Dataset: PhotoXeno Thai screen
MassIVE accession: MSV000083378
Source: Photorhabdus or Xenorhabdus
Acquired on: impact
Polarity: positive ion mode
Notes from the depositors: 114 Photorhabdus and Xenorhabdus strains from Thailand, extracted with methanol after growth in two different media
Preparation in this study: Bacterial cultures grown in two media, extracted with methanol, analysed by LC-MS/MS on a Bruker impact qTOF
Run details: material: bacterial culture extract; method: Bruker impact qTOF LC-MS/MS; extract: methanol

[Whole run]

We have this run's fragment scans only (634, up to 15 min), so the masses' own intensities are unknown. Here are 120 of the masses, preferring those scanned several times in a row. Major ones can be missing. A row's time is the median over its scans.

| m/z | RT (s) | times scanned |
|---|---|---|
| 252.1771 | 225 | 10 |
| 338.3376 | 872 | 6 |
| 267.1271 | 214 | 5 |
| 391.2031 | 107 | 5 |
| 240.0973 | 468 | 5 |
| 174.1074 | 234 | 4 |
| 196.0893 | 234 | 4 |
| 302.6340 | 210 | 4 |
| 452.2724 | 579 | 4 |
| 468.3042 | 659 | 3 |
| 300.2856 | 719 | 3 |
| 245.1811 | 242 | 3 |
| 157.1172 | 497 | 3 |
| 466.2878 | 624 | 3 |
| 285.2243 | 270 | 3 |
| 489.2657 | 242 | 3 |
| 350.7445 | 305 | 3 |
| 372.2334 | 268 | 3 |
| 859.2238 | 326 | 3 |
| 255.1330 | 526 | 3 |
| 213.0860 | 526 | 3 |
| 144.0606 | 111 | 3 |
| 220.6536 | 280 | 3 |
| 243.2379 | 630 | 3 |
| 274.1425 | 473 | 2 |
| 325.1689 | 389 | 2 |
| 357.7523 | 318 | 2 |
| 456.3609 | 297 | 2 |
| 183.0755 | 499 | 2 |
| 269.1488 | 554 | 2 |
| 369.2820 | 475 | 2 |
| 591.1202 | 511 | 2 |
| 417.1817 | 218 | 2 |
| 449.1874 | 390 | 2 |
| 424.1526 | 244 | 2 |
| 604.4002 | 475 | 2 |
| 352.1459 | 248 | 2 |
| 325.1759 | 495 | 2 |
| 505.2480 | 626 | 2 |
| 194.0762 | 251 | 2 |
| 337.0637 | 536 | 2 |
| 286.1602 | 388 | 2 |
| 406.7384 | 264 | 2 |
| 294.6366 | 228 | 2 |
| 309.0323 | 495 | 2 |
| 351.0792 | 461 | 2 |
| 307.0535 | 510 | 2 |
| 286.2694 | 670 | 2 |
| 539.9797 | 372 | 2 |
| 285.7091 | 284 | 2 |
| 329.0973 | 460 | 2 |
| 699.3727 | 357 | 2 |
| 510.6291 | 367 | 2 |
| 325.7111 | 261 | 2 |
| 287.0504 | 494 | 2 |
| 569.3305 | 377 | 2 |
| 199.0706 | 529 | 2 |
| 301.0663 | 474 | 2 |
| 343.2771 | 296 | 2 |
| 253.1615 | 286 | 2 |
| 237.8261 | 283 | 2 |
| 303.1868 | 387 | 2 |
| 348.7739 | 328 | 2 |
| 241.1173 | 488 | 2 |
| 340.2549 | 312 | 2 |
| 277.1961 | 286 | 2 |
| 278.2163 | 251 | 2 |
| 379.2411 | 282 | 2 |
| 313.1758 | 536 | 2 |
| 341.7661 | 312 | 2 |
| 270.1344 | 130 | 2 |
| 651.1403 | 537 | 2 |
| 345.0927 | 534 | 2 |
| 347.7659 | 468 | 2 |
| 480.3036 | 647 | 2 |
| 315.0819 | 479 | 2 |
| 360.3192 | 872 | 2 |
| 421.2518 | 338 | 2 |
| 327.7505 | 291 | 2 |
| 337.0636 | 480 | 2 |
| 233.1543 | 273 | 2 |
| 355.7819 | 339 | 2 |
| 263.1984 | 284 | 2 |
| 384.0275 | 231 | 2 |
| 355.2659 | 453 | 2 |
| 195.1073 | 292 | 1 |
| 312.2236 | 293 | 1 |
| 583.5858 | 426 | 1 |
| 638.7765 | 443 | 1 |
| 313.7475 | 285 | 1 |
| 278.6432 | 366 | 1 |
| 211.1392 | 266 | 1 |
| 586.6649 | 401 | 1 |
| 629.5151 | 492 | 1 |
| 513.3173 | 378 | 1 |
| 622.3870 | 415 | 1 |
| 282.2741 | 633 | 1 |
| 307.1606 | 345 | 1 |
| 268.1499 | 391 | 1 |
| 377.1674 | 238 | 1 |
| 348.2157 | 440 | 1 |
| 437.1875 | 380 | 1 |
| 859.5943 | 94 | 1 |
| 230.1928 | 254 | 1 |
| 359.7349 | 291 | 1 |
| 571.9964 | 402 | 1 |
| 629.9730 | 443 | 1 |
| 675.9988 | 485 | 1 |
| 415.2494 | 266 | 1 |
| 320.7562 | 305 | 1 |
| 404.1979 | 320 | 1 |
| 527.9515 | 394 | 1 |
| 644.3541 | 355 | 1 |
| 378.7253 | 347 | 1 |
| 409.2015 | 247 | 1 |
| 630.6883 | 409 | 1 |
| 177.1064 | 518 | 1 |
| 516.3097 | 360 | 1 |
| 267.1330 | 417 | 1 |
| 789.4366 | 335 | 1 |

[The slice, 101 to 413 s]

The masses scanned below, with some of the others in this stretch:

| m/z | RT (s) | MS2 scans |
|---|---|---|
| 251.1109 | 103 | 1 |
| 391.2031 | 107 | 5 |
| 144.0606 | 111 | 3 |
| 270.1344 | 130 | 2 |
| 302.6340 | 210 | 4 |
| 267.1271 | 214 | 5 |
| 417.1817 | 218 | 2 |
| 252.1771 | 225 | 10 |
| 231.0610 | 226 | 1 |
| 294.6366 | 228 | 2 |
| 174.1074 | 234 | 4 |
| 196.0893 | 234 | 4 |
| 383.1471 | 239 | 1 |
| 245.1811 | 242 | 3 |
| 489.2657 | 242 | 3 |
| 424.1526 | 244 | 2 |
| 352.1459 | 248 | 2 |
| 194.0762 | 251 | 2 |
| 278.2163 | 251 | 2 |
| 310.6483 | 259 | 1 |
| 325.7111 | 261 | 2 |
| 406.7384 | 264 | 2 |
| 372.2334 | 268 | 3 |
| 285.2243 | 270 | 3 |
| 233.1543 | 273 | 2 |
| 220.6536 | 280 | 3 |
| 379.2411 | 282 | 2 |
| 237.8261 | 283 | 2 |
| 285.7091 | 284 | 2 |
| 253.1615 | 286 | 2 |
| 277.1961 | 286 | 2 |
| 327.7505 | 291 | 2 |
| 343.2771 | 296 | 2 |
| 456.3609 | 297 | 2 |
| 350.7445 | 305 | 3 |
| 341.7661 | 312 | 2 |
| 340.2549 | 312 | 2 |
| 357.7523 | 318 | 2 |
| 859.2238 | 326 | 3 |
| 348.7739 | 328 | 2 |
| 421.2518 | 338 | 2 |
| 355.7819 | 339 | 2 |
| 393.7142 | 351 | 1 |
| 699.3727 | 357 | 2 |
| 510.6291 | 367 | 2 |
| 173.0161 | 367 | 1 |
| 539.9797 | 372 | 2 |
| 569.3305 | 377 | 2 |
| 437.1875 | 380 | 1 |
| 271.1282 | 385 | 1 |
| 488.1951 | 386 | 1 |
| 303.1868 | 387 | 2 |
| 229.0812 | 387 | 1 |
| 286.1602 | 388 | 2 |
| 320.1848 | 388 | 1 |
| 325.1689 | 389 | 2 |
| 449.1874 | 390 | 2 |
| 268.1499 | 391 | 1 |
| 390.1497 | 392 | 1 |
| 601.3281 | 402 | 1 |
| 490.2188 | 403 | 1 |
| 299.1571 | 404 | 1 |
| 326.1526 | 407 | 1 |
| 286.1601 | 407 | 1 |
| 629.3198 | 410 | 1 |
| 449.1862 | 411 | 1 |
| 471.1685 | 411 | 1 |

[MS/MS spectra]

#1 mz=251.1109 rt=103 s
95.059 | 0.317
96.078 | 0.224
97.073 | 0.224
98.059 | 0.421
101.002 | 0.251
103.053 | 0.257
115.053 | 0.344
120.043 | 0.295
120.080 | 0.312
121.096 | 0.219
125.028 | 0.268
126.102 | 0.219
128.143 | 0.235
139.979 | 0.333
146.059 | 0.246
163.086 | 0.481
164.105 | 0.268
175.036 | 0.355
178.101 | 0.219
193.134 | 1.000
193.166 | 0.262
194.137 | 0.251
Not annotated.

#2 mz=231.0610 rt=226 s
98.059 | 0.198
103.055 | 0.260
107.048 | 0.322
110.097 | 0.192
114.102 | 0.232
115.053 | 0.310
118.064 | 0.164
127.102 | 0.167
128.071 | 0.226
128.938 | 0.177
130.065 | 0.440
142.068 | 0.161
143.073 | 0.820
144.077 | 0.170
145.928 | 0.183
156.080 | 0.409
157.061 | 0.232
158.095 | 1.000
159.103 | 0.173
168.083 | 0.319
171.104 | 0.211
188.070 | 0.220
Neutral losses: C2H2O3 to 157.061.

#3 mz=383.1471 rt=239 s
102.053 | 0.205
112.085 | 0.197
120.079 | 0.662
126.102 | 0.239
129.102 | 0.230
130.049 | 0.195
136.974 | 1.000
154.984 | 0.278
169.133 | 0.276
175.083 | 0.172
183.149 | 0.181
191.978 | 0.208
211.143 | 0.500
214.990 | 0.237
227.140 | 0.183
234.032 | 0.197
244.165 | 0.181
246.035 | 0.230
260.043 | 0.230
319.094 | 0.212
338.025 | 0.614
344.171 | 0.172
By mass alone: 102.053 C4H8NO2+.

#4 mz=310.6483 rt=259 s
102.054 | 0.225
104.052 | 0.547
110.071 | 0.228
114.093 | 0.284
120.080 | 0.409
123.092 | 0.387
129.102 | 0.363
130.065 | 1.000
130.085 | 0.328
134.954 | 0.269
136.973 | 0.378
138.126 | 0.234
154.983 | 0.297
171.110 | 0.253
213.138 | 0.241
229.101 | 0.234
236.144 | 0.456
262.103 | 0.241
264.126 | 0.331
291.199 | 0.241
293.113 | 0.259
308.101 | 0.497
By mass alone: 102.054 C4H8NO2+.

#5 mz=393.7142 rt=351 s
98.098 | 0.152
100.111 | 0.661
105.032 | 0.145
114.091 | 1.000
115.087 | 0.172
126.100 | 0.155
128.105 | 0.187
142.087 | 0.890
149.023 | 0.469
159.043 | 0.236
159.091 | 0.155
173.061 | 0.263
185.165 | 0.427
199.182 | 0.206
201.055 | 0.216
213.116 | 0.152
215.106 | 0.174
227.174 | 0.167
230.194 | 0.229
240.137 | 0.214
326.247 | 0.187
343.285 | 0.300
By mass alone: 115.087 C5H11N2O+, 100.111 C6H14N+.

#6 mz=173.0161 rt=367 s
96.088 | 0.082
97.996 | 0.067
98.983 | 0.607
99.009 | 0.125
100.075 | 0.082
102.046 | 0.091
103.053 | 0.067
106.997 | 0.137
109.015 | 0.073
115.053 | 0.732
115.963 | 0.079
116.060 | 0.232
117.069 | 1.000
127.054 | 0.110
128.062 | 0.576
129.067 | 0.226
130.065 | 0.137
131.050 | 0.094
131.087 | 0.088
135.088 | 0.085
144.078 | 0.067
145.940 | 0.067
By mass alone: 99.009 C4H3O3+.

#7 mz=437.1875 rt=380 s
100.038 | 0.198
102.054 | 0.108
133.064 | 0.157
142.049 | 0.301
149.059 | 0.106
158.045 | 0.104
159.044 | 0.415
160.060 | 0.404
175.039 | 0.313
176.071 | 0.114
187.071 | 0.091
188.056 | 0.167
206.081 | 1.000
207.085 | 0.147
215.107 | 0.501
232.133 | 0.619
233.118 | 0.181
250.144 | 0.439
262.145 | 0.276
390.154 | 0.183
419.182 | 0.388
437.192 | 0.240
By mass alone: 102.054 C4H8NO2+.

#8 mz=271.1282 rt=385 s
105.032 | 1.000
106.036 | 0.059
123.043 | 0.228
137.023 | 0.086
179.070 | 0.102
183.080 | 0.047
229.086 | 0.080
Ion formula probably C15H20NaO3+. Estimated probability 0.51.
Fragment ions:
105.032: C7H5O+
123.043: C7H7O2+
137.023: C7H5O3+
179.070: C10H11O3+ loss of C5H9Na
183.080: C13H11O+

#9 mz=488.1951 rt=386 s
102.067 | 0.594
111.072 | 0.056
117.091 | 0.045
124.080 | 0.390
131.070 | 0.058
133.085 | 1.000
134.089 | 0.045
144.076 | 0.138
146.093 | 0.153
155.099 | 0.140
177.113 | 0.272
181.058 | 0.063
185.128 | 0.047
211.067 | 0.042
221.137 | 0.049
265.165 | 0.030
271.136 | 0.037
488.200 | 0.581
Ion C22H31N3NaO8+, likely [M+Na]+ of C22H31N3O8; structure open. Another ion of the same compound would help confirm this. Estimated probability 0.84.
Fragment ions:
102.067: C3H8N3O+
117.091: C6H13O2+
131.070: C6H11O3+
133.085: C6H13O3+
144.076: C5H10N3O2+
211.067: C7H12N2NaO4+
221.137: C10H21O5+
488.200: C22H31N3NaO8+ (precursor)

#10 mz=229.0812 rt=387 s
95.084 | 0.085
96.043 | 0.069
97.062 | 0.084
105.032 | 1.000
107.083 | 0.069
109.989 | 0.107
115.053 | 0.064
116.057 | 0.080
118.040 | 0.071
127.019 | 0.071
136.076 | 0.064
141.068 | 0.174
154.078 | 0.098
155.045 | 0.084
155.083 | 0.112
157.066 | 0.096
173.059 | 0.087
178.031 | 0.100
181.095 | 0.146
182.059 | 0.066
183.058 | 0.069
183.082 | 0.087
Neutral losses: C2H2O3 to 155.083. Ranked ion formulas (unconfirmed): C9H13N2O5+ 0.13.

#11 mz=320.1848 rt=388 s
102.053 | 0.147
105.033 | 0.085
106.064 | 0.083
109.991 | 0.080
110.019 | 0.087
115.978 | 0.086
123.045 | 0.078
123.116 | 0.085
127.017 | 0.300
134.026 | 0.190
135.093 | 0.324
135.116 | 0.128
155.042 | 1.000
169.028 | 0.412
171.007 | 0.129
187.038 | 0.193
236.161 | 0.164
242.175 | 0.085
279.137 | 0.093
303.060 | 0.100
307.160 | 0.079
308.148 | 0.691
Ion formula probably C15H30NO4S+. This scan alone may not settle the call. Much of the strong signal is not assigned to this ion.

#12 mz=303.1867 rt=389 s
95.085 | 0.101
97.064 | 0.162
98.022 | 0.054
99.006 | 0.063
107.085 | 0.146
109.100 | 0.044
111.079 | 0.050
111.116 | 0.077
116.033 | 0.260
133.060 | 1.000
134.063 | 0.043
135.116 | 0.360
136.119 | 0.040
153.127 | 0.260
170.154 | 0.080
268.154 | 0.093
Ion C14H27N2O5+, likely [M+H]+ of C14H26N2O5; structure open. This scan alone may not settle the call. Estimated probability 0.75.
Fragment ions:
95.085: C7H11+
97.064: C6H9O+
98.022: C4H4NO2+
99.006: C4H3O3+
107.085: C8H11+
109.100: C8H13+
111.079: C7H11O+
111.116: C8H15+
116.033: C4H6NO3+
133.060: C4H9N2O3+
135.116: C10H15+
153.127: C10H17O+
170.154: C10H20NO+
268.154: C14H22NO4+ loss of H2O + NH3

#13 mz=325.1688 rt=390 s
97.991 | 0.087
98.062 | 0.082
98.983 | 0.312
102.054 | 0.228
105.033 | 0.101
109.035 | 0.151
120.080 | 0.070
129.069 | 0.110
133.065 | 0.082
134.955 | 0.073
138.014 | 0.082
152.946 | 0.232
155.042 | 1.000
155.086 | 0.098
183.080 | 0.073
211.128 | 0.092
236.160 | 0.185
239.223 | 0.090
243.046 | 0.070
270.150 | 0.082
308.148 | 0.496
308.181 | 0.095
Comes out with scan 12, and the two masses fit one molecule, C14H26N2O5, as [M+H]+ there and [M+Na]+ here. So this ion is probably C14H26N2NaO5+.
Structure candidates for C14H26N2O5 [M+Na]+, most likely first:
3-hydroxydecanoyl asparagine, CCCCCCCC(O)CC(=O)NC(CC(N)=O)C(=O)O (in silico): 0.11
other: 0.89
Fragment ions:
102.054: C4H8NO2+
105.033: C7H5O+
109.035: C3H6N2NaO+
120.080: C8H10N+
129.069: C10H9+
133.065: C9H9O+
138.014: C4H5NNaO3+
155.042: C4H8N2NaO3+
155.086: C12H11+
183.080: C13H11O+
308.148: C14H23NNaO5+ loss of NH3

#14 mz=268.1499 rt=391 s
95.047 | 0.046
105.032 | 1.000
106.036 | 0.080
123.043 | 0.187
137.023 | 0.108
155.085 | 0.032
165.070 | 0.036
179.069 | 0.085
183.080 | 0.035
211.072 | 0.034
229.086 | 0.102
Ranked ion formulas (unconfirmed): C14H22NO4+ 0.17.

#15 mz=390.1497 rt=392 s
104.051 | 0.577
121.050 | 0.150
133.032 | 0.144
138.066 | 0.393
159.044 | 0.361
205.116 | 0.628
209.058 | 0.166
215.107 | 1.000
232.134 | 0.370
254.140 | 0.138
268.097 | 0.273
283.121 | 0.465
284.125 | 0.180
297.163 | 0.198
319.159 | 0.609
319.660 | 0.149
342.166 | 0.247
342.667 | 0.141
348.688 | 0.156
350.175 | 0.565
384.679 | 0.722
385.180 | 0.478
The ion is C20H24NO7+. This scan alone may not settle the call. Much of the strong signal is not assigned to this ion.

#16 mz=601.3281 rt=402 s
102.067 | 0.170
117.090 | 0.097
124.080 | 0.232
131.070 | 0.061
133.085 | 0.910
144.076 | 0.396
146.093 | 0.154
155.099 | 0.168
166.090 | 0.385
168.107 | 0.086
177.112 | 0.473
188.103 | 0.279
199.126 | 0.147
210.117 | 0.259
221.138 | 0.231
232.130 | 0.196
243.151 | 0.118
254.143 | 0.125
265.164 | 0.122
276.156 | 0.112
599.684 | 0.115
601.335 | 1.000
Ranked ion formulas (unconfirmed): C27H54O12P+ 0.20.

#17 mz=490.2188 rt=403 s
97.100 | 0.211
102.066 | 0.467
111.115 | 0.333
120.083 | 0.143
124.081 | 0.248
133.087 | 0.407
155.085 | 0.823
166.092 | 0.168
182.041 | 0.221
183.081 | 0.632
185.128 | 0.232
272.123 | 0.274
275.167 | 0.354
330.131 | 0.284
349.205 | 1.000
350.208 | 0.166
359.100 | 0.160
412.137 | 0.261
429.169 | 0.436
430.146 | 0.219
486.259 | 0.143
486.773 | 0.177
Neutral losses: C2H8NO4P to 349.205. By mass alone: 111.115 C8H15+, 97.100 C7H13+.

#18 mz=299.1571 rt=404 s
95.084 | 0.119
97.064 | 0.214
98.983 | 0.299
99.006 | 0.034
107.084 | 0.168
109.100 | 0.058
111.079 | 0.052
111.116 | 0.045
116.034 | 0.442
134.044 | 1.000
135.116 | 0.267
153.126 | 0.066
Ranked ion formulas (unconfirmed): C14H23N2O5+ 0.37.

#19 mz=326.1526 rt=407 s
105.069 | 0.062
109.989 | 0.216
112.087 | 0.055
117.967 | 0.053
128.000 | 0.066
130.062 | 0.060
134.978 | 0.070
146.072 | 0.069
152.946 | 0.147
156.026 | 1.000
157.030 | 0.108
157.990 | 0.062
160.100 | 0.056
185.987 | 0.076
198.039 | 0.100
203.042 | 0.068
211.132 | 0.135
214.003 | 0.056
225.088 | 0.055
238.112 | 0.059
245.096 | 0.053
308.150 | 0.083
Ion C14H25NNaO6+, likely [M+Na]+ of C14H25NO6; structure open. Estimated probability 0.82. Class: Carboxylic acids and derivatives. Another ion of the same compound would help confirm this.
Fragment ions:
105.069: C8H9+
130.062: C7H9NNa+
211.132: C12H19O3+
245.096: C9H18NaO6+ loss of C5H7N

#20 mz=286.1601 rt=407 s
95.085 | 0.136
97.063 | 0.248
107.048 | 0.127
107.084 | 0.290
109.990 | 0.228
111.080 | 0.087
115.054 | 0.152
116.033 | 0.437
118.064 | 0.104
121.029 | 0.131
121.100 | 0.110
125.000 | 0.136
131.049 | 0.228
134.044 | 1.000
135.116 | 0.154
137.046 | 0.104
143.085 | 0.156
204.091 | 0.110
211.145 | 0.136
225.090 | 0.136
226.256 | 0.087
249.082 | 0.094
Ion formula probably C14H24NO5+. This scan alone may not settle the call. Estimated probability 0.64.
Fragment ions:
95.085: C7H11+
97.063: C6H9O+
107.048: C7H7O+
107.084: C8H11+
111.080: C7H11O+
115.054: C9H7+
116.033: C4H6NO3+
118.064: C8H8N+
121.029: C7H5O2+
121.100: C9H13+
131.049: C9H7O+
134.044: C4H8NO4+
135.116: C10H15+
143.085: C11H11+

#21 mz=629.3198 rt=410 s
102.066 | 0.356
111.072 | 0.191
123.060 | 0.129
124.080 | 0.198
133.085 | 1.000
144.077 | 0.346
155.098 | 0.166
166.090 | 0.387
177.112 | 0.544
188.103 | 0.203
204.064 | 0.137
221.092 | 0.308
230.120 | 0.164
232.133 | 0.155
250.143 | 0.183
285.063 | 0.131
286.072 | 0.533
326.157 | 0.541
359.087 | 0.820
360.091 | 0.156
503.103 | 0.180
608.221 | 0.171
Comes out with scan 19, and together they fit one molecule, C14H25NO6, as [M+Na]+ there and [2M+Na]+ here. The ion is then C28H50N2NaO12+.
Fragment ions:
133.085: C6H13O3+
144.077: C8H11NNa+
188.103: C10H15NNaO+
232.133: C14H18NO2+
250.143: C14H20NO3+

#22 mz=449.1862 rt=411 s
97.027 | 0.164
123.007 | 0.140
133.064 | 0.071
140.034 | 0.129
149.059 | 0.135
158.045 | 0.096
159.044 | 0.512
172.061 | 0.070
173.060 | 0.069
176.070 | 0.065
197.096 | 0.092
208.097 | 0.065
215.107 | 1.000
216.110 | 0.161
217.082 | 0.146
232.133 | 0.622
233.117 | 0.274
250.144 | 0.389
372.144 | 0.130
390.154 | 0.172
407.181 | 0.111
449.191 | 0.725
Tentatively CC(=O)NC1CC(=O)OC1C(O)C(=O)NC(CC(C)C)C1Cc2cccc(O)c2C(=O)O1 or a related isomer (C22H28N2O8, [M+H]+). Estimated probability 0.52.
Structure candidates for C22H28N2O8 [M+H]+, most likely first:
CC(=O)NC1CC(=O)OC1C(O)C(=O)NC(CC(C)C)C1Cc2cccc(O)c2C(=O)O1: 0.42
other: 0.58
Fragment ions:
97.027: C5H5O2+
133.064: C9H9O+
140.034: C6H6NO3+
149.059: C9H9O2+
158.045: C6H8NO4+
159.044: C10H7O2+
172.061: C7H10NO4+
173.060: C11H9O2+
176.070: C10H10NO2+
197.096: C14H13O+
208.097: C11H14NO3+
215.107: C14H15O2+
217.082: C8H13N2O5+
232.133: C14H18NO2+
233.117: C14H17O3+
250.144: C14H20NO3+
372.144: C20H22NO6+ loss of C2H7NO2
390.154: C20H24NO7+ loss of C2H5NO
407.181: C20H27N2O7+ loss of C2H2O
449.191: C22H29N2O8+ (precursor)

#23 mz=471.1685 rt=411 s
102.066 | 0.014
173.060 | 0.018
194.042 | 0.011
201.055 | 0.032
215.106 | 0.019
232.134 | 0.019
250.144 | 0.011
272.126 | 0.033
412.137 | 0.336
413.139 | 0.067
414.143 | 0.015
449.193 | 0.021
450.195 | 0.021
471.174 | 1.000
Elutes with scan 22, and together they fit one molecule, C22H28N2O8, as [M+H]+ there and [M+Na]+ here. [M+Na]+ of C22H28N2O8; best candidate, uncertain: CC(=O)NC1CC(=O)OC1C(O)C(=O)NC(CC(C)C)C1Cc2cccc(O)c2C(=O)O1. Estimated probability 0.63.
Structure candidates for C22H28N2O8 [M+Na]+, most likely first:
CC(=O)NC1CC(=O)OC1C(O)C(=O)NC(CC(C)C)C1Cc2cccc(O)c2C(=O)O1: 0.63
other: 0.37
Fragment ions:
173.060: C11H9O2+
215.106: C14H15O2+
232.134: C14H18NO2+
471.174: C22H28N2NaO8+ (precursor)

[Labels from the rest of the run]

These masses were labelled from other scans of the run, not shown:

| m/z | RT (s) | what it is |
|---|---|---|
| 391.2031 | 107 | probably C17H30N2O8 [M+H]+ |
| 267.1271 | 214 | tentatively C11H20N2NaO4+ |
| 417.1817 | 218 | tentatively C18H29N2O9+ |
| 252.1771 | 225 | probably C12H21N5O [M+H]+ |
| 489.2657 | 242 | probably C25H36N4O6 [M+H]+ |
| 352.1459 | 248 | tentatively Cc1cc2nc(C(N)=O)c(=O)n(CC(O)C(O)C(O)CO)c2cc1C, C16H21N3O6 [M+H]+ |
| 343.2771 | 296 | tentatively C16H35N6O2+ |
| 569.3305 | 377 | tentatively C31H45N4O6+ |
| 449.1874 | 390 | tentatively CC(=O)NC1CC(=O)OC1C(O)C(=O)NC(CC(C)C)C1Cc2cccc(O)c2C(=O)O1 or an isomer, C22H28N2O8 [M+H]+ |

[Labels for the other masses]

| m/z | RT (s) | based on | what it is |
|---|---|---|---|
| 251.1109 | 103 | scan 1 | unlabelled |
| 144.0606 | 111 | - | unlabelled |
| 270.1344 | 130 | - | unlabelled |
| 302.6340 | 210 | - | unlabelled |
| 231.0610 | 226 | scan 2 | unlabelled |
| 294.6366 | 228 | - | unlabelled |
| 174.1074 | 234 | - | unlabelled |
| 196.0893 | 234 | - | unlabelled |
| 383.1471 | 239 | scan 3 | unlabelled |
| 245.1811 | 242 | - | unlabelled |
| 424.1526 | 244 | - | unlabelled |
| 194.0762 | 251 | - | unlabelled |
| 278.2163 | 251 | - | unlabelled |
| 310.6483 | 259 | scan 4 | unlabelled |
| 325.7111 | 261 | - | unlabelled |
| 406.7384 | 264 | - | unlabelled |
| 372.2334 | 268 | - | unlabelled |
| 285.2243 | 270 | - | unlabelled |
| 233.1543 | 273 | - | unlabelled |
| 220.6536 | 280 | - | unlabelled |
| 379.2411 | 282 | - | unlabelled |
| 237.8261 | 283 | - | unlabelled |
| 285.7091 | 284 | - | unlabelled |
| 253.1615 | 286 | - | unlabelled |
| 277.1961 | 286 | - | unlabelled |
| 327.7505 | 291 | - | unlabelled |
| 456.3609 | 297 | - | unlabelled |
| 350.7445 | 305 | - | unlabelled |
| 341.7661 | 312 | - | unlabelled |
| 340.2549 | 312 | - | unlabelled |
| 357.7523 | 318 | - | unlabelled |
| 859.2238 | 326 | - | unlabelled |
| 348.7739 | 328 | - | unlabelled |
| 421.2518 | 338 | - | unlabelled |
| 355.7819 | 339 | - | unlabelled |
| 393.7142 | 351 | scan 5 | unlabelled |
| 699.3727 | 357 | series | likely an ethoxylated polymer, one of a series with steps of C2H4O |
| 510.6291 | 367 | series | likely an ethoxylated polymer, one of a series with steps of C2H4O |
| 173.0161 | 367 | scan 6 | unlabelled |
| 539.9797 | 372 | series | likely an ethoxylated polymer, one of a series with steps of C2H4O |
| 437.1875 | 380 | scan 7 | unlabelled |
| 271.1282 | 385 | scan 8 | tentatively C15H20NaO3+ |
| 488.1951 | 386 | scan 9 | probably C22H31N3O8 [M+Na]+ |
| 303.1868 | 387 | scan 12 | probably C14H26N2O5 [M+H]+ |
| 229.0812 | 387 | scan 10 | unlabelled |
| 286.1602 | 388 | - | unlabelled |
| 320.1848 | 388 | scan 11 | tentatively C15H30NO4S+ (the spectrum may be mixed) |
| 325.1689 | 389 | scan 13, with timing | probably [M+Na]+ of the molecule that gives 303.1868 (C14H26N2O5) |
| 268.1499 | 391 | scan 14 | unlabelled |
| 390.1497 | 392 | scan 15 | probably C20H24NO7+ (the spectrum may be mixed) |
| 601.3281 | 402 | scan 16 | unlabelled |
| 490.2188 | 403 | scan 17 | unlabelled |
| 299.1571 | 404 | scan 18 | unlabelled |
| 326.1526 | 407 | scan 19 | probably C14H25NO6 [M+Na]+ |
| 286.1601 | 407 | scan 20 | tentatively C14H24NO5+ |
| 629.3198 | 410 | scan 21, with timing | probably [2M+Na]+ of the molecule that gives 326.1526 (C14H25NO6) |
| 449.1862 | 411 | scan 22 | tentatively CC(=O)NC1CC(=O)OC1C(O)C(=O)NC(CC(C)C)C1Cc2cccc(O)c2C(=O)O1 or an isomer, C22H28N2O8 [M+H]+ |
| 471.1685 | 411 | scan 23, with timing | probably [M+Na]+ of the molecule that gives 449.1862 (C22H28N2O8) |

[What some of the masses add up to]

- At 387 s, 2 masses probably come from one molecule, C14H26N2O5: 303.1868 [M+H]+ and 325.1689 [M+Na]+.
- At 407 s, 2 masses probably come from one molecule, C14H25NO6: 326.1526 [M+Na]+ and 629.3198 [2M+Na]+.
- At 411 s, 2 masses probably come from one molecule, tentatively CC(=O)NC1CC(=O)OC1C(O)C(=O)NC(CC(C)C)C1Cc2cccc(O)c2C(=O)O1 or an isomer (C22H28N2O8): 449.1862 [M+H]+ and 471.1685 [M+Na]+.